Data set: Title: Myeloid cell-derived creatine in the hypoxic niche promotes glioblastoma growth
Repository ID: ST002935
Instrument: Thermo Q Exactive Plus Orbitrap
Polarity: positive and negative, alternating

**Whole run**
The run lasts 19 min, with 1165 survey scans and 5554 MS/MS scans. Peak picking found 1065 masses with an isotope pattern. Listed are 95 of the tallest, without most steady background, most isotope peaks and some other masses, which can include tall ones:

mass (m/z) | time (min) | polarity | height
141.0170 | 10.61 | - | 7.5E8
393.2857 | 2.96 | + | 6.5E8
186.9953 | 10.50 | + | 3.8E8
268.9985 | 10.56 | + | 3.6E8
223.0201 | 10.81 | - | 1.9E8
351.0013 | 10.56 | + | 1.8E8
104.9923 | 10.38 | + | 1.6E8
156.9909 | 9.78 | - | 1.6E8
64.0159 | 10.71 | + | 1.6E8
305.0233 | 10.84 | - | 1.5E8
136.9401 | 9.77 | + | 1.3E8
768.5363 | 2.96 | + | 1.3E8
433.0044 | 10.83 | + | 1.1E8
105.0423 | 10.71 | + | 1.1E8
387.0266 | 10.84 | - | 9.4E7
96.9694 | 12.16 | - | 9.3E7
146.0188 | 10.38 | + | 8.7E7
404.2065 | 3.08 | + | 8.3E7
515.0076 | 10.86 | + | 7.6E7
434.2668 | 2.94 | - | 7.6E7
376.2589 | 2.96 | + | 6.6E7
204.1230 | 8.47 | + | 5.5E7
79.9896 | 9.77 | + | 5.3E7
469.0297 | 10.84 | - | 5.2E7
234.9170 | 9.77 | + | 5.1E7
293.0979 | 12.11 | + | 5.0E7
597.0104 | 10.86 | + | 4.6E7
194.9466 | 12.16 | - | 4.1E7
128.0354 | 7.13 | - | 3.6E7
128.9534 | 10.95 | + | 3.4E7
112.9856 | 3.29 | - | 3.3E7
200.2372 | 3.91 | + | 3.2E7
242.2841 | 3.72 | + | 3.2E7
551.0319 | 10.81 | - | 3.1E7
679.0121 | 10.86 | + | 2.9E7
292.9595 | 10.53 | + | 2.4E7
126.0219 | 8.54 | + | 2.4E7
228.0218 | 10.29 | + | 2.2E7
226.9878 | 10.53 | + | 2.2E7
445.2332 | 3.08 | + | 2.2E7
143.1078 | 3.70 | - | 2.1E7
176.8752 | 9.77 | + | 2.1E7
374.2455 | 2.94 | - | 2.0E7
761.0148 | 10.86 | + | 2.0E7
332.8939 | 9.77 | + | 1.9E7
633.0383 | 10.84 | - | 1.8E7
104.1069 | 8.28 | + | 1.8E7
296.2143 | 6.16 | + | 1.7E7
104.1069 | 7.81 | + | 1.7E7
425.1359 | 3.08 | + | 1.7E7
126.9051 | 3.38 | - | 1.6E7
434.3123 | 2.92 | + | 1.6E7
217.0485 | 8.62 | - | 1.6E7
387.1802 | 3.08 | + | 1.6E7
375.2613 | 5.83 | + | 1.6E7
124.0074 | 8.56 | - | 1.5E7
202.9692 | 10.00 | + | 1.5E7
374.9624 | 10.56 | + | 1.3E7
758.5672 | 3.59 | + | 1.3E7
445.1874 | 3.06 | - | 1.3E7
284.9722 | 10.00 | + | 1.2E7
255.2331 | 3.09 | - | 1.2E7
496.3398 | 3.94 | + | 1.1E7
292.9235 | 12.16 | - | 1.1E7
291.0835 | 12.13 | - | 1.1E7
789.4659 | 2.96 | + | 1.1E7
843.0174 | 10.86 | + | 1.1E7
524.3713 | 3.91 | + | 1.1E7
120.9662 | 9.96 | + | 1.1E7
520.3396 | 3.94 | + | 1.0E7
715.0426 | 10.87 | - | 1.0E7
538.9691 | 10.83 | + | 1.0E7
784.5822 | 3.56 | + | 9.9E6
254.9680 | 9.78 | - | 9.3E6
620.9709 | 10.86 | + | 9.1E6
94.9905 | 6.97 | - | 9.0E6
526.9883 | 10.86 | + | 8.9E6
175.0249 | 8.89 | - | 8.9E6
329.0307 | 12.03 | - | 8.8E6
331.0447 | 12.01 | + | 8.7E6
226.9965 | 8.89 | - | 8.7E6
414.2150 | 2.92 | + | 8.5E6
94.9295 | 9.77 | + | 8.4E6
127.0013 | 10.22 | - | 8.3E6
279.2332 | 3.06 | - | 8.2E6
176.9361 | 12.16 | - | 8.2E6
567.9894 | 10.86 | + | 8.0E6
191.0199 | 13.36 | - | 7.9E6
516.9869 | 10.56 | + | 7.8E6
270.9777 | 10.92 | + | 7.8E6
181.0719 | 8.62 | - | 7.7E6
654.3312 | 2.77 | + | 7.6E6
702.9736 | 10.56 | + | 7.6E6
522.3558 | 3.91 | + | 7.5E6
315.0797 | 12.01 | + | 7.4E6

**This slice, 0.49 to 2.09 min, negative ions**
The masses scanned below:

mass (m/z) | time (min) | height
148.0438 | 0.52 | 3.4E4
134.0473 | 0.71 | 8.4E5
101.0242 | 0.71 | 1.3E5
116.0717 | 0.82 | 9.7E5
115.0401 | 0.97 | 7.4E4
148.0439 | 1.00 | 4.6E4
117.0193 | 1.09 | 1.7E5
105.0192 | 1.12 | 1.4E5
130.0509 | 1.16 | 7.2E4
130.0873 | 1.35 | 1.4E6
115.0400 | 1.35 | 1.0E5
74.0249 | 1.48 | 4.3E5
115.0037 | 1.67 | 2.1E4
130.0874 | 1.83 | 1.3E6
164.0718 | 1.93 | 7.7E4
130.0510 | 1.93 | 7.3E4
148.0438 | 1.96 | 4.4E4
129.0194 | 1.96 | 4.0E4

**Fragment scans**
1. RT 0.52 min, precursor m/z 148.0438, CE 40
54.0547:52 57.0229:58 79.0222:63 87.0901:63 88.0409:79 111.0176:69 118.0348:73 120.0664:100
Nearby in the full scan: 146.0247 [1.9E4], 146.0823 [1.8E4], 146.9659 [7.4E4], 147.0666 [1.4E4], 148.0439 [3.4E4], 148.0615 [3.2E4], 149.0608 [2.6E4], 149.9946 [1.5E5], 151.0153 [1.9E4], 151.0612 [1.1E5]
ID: The ion is C5H10NO2S-. This scan alone may not settle the call.

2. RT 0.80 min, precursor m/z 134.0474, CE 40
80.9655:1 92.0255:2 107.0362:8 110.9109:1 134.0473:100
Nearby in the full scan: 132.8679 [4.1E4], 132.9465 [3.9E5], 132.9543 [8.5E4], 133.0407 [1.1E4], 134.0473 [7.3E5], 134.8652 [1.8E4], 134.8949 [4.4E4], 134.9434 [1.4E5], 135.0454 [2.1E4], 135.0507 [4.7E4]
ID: Assigned ions: 107.0362 C4H3N4-, 92.0255 C4H2N3-. The ion is C5H4N5-. Confidence 1.00.

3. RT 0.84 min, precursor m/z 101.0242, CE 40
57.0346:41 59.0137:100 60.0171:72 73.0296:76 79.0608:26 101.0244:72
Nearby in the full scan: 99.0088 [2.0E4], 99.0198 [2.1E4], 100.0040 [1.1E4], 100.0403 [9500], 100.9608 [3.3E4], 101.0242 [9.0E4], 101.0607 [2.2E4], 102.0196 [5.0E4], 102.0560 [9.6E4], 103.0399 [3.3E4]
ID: The ion is C4H5O3-. Confidence 1.00.

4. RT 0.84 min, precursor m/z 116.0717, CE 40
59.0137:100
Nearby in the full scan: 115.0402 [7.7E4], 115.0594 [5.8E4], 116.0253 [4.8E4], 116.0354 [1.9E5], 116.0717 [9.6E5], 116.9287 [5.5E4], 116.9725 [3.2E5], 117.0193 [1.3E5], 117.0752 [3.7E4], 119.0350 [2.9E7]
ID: The ion is C5H10NO2-. Confidence 1.00.

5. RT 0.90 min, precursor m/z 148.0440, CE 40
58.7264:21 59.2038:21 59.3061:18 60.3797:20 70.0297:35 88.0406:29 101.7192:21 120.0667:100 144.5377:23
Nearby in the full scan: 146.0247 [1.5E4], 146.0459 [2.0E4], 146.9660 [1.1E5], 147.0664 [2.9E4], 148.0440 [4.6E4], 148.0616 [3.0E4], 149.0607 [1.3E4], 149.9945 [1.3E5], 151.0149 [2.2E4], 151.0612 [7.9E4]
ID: Fragment formulas: 88.0406 C3H6NO2-, 70.0297 C3H4NO-. The ion is C5H10NO2S-. Some main peaks are unassigned, so the spectrum may be mixed.

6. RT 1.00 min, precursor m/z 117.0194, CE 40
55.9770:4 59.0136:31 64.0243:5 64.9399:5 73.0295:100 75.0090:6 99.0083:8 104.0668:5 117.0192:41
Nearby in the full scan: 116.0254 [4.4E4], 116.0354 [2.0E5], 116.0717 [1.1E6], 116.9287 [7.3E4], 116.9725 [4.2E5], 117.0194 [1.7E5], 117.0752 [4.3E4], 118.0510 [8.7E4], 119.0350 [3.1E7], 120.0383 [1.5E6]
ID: Fragment formulas: 99.0083 C4H3O3-, 75.0090 C2H3O3-, 73.0295 C3H5O2-, 59.0136 C2H3O2-. The ion is C4H5O4-. Confidence 1.00.

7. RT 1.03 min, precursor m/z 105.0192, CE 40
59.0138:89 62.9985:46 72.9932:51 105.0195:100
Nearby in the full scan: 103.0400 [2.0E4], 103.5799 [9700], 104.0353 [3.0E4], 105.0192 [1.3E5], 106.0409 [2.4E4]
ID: Peaks explained: 72.9932 C2HO3-, 59.0138 C2H3O2-. The ion is C3H5O4-. Confidence 1.00.

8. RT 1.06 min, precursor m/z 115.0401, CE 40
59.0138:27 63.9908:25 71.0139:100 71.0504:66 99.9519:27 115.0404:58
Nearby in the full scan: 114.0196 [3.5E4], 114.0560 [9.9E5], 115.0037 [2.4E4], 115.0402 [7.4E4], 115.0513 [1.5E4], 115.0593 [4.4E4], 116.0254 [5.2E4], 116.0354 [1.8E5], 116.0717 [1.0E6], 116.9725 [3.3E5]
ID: Peaks explained: 71.0504 C4H7O-, 71.0139 C3H3O2-. Likely formula C5H8O3 ([M-H]-, ion C5H7O3-). Confidence 0.96.

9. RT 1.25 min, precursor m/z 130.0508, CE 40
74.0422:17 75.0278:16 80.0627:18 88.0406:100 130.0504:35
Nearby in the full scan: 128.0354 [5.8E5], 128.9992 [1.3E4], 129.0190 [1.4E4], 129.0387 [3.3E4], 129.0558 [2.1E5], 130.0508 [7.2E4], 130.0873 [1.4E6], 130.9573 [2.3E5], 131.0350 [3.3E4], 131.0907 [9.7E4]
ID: Likely formula C5H9NO3 ([M-H]-, ion C5H8NO3-). Confidence 0.94. Class: Carboxylic acids and derivatives.
Candidates for C5H9NO3 [M-H]-, with the chance of each:
- N-acetylalanine, CC(=O)NC(C)C(=O)O 41%
- 2-(1-hydroxyethenylamino)propanoic acid, C=C(O)NC(C)C(=O)O 15%
- N-Acetyl-beta-alanine, CC(=O)NCCC(=O)O 11%
- none of these 33%

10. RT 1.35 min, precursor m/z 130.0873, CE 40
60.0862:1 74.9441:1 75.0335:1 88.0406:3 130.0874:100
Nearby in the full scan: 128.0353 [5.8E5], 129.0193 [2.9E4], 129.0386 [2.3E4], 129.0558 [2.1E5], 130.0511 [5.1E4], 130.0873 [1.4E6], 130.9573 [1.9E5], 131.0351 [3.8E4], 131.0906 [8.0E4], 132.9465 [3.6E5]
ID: The ion is C6H12NO2-. Confidence 0.98.

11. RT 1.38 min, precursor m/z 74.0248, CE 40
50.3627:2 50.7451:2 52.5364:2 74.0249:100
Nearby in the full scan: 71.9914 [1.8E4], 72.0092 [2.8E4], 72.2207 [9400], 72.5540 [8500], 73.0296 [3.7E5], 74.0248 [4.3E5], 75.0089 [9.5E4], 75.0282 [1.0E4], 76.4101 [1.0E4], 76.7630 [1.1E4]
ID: The ion is C2H4NO2-. This scan alone may not settle the call.

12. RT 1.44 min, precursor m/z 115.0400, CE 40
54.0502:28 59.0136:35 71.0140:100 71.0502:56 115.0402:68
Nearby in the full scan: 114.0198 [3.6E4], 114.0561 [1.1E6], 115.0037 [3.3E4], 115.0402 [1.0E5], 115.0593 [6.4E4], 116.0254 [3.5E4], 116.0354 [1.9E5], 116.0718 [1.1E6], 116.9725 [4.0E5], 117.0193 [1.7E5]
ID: Fragments: 71.0502 C4H7O-, 71.0140 C3H3O2-, 59.0136 C2H3O2-. Likely formula C5H8O3 ([M-H]-, ion C5H7O3-). Confidence 0.96.
Candidates for C5H8O3 [M-H]-, with the chance of each:
- 5-oxopentanoate, O=CCCCC(=O)O 15%
- 4-methyloxetane-2-carboxylic acid, CC1CC(C(=O)O)O1 12%
- 4-(1-hydroxyethyl)oxetan-2-one, CC(O)C1CC(=O)O1 5%
- none of these 68%

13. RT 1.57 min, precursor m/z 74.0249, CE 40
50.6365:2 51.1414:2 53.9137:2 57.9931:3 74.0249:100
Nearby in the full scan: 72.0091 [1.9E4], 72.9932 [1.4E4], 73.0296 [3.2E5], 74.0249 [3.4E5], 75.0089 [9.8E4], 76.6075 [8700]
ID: The ion is C2H4NO2-. This scan alone may not settle the call.

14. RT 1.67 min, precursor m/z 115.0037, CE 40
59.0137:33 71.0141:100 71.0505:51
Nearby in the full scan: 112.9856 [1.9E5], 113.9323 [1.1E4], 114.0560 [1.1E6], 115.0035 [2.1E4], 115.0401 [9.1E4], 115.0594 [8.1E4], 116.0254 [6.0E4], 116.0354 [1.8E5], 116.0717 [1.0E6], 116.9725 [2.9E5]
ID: Assigned product ions: 71.0141 C3H3O2-, 59.0137 C2H3O2-. [M-H]- of C4H4O4; a weak lead is Fumaric acid, O=C(O)C=CC(=O)O or something close to it. Confidence 0.66. The spectrum may be mixed.
Candidates for C4H4O4 [M-H]-, with the chance of each:
- Fumaric acid, O=C(O)C=CC(=O)O 33%
- none of these 67%

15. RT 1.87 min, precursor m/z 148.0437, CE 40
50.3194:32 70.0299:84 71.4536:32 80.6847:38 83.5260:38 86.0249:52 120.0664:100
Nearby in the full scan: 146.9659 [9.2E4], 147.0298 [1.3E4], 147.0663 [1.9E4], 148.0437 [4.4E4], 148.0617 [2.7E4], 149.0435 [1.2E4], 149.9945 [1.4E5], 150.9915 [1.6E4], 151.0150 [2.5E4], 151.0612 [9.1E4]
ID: Assigned product ions: 86.0249 C3H4NO2-, 70.0299 C3H4NO-. The ion is C5H10NO2S-. Some main peaks are unassigned, so the spectrum may be mixed.

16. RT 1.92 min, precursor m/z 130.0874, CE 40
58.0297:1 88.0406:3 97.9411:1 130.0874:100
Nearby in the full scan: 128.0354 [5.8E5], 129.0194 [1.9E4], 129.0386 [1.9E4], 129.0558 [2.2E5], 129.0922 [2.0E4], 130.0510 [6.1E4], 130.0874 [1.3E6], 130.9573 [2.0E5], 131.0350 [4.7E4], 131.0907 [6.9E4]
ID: Assigned product ions: 88.0406 C3H6NO2-, 58.0297 C2H4NO-. The ion is C6H12NO2-. Confidence 0.99.

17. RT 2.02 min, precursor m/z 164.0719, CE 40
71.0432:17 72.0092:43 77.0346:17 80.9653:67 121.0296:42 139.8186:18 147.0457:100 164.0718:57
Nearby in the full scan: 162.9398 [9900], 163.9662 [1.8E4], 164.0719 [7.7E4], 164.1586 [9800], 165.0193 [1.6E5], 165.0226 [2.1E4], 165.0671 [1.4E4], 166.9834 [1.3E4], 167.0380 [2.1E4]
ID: Peaks explained: 147.0457 C9H7O2-, 72.0092 C2H2NO2-. Likely Phenylalanine, NC(Cc1ccccc1)C(=O)O or a close isomer (C9H11NO2, [M-H]-). Confidence 0.84.
Candidates for C9H11NO2 [M-H]-, with the chance of each:
- Phenylalanine, NC(Cc1ccccc1)C(=O)O 45%
- none of these 55%

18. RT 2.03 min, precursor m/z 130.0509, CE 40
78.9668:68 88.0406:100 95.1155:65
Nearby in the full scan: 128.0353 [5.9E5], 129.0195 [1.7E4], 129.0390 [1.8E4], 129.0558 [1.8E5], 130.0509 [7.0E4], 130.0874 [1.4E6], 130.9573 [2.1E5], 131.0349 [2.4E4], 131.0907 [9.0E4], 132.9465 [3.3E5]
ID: Likely formula C5H9NO3 ([M-H]-, ion C5H8NO3-). The spectrum may be mixed.

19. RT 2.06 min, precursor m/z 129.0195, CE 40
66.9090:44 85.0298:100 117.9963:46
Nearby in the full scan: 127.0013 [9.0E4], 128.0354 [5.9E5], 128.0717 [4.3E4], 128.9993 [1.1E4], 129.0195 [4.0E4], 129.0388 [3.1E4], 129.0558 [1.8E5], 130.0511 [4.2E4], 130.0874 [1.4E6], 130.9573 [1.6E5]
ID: Likely formula C5H6O4 ([M-H]-, ion C5H5O4-). Confidence 0.77. The spectrum may be mixed.
Candidates for C5H6O4 [M-H]-, with the chance of each:
- Citraconic acid, CC(=CC(=O)O)C(=O)O 6%
- 3-(oxiran-2-yl)-3-oxopropanoic acid, O=C(O)CC(=O)C1CO1 4%
- none of these 90%

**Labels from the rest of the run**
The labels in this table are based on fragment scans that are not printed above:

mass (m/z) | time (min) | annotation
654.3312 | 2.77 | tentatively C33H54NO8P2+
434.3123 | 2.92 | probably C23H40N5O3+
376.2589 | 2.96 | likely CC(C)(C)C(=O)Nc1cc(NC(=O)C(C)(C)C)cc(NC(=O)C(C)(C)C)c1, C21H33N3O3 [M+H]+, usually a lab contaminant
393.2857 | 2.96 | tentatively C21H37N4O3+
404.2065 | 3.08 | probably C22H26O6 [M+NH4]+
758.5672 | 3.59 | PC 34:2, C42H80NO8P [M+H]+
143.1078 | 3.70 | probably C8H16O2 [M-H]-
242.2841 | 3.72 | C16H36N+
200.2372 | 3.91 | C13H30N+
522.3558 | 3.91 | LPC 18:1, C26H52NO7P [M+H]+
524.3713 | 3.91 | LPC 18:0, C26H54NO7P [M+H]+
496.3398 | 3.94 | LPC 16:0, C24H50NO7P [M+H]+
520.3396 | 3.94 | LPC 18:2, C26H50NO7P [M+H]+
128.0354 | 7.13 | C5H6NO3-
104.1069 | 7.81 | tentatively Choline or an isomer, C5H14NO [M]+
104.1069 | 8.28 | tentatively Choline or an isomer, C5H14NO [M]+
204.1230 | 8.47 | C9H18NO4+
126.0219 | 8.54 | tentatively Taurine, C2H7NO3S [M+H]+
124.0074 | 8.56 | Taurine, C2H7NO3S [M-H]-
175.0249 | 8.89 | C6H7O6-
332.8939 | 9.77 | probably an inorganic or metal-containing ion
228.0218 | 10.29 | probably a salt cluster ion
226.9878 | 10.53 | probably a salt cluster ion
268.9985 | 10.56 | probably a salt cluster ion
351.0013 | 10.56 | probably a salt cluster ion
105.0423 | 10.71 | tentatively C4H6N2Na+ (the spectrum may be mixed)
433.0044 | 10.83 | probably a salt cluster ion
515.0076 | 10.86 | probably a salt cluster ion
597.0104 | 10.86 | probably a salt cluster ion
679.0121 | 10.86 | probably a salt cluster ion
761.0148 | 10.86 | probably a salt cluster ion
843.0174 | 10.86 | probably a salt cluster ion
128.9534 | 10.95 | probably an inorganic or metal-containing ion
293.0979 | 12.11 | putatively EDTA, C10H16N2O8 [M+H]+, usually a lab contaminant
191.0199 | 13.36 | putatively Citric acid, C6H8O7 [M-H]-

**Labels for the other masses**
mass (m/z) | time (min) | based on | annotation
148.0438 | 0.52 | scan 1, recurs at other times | probably C5H10NO2S- (perhaps background, or a peak's tail)
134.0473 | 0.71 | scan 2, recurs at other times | C5H4N5- (perhaps background, or a peak's tail)
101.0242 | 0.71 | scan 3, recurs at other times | C4H5O3- (perhaps background, or a peak's tail)
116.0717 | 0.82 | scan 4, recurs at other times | C5H10NO2- (perhaps background, or a peak's tail)
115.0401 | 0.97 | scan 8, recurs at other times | probably C5H8O3 [M-H]- (perhaps background, or a peak's tail)
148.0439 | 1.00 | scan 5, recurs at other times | probably C5H10NO2S- (the spectrum may be mixed) (perhaps background, or a peak's tail)
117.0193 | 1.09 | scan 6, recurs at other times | C4H5O4- (perhaps background, or a peak's tail)
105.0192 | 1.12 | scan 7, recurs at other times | C3H5O4- (perhaps background, or a peak's tail)
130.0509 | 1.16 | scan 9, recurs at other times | probably C5H9NO3 [M-H]- (perhaps background, or a peak's tail)
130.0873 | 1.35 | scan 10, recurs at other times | C6H12NO2- (perhaps background, or a peak's tail)
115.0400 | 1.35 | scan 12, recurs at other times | probably C5H8O3 [M-H]- (perhaps background, or a peak's tail)
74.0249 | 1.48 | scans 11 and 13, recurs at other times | probably C2H4NO2- (perhaps background, or a peak's tail)
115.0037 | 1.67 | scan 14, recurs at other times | tentatively Fumaric acid or an isomer, C4H4O4 [M-H]- (the spectrum may be mixed) (perhaps background, or a peak's tail)
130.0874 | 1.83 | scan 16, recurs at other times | C6H12NO2- (perhaps background, or a peak's tail)
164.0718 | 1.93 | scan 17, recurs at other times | likely Phenylalanine or an isomer, C9H11NO2 [M-H]- (perhaps background, or a peak's tail)
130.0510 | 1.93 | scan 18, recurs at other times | probably C5H9NO3 [M-H]- (the spectrum may be mixed) (perhaps background, or a peak's tail)
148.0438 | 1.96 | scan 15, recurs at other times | probably C5H10NO2S- (the spectrum may be mixed) (perhaps background, or a peak's tail)
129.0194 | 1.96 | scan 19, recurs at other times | probably C5H6O4 [M-H]- (the spectrum may be mixed) (perhaps background, or a peak's tail)
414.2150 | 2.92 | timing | probably [M+K]+ of the molecule that gives 376.2589 (C21H33N3O3), usually a lab contaminant
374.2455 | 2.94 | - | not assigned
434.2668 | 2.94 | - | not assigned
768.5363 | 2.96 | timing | probably [2M+NH4]+ of the molecule that gives 376.2589 (C21H33N3O3), usually a lab contaminant
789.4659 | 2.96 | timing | probably [2M+K]+ of the molecule that gives 376.2589 (C21H33N3O3), usually a lab contaminant
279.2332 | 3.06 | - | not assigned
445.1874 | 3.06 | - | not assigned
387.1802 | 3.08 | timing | probably [M+H]+ of the molecule that gives 404.2065 (C22H26O6)
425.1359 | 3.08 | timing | probably [M+K]+ of the molecule that gives 404.2065 (C22H26O6)
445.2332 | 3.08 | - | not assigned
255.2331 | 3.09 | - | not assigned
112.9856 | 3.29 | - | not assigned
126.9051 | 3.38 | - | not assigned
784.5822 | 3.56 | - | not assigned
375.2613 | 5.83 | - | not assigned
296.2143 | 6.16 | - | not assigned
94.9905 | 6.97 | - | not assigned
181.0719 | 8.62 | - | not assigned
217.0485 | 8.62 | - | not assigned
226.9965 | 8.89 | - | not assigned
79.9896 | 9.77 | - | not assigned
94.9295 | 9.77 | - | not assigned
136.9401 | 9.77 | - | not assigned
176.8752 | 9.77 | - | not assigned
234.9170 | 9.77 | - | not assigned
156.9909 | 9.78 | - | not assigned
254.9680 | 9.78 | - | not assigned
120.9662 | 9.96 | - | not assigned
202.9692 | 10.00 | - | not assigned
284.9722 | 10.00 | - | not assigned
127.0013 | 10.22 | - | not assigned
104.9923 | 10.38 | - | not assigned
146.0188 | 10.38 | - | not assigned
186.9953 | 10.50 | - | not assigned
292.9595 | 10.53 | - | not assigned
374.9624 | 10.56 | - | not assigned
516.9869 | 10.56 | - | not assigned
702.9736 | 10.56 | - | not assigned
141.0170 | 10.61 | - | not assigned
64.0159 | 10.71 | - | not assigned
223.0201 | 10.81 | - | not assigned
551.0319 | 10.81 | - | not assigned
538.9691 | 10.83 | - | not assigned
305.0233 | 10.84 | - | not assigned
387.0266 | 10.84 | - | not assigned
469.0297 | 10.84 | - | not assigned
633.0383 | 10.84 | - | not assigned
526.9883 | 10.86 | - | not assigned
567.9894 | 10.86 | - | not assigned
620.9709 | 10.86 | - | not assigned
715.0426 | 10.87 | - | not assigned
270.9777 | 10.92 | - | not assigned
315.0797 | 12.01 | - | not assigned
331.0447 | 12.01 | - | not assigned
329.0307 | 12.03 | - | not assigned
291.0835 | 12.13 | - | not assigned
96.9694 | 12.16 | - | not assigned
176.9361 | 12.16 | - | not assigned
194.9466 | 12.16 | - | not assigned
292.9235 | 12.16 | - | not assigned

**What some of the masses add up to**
- At 2.96 min, 4 masses probably come from one molecule, likely CC(C)(C)C(=O)Nc1cc(NC(=O)C(C)(C)C)cc(NC(=O)C(C)(C)C)c1 (C21H33N3O3), usually a lab contaminant: 376.2589 [M+H]+, 414.2150 [M+K]+, 768.5363 [2M+NH4]+ and 789.4659 [2M+K]+.
- At 3.08 min, 3 masses probably come from one molecule, C22H26O6: 404.2065 [M+NH4]+, 387.1802 [M+H]+ and 425.1359 [M+K]+.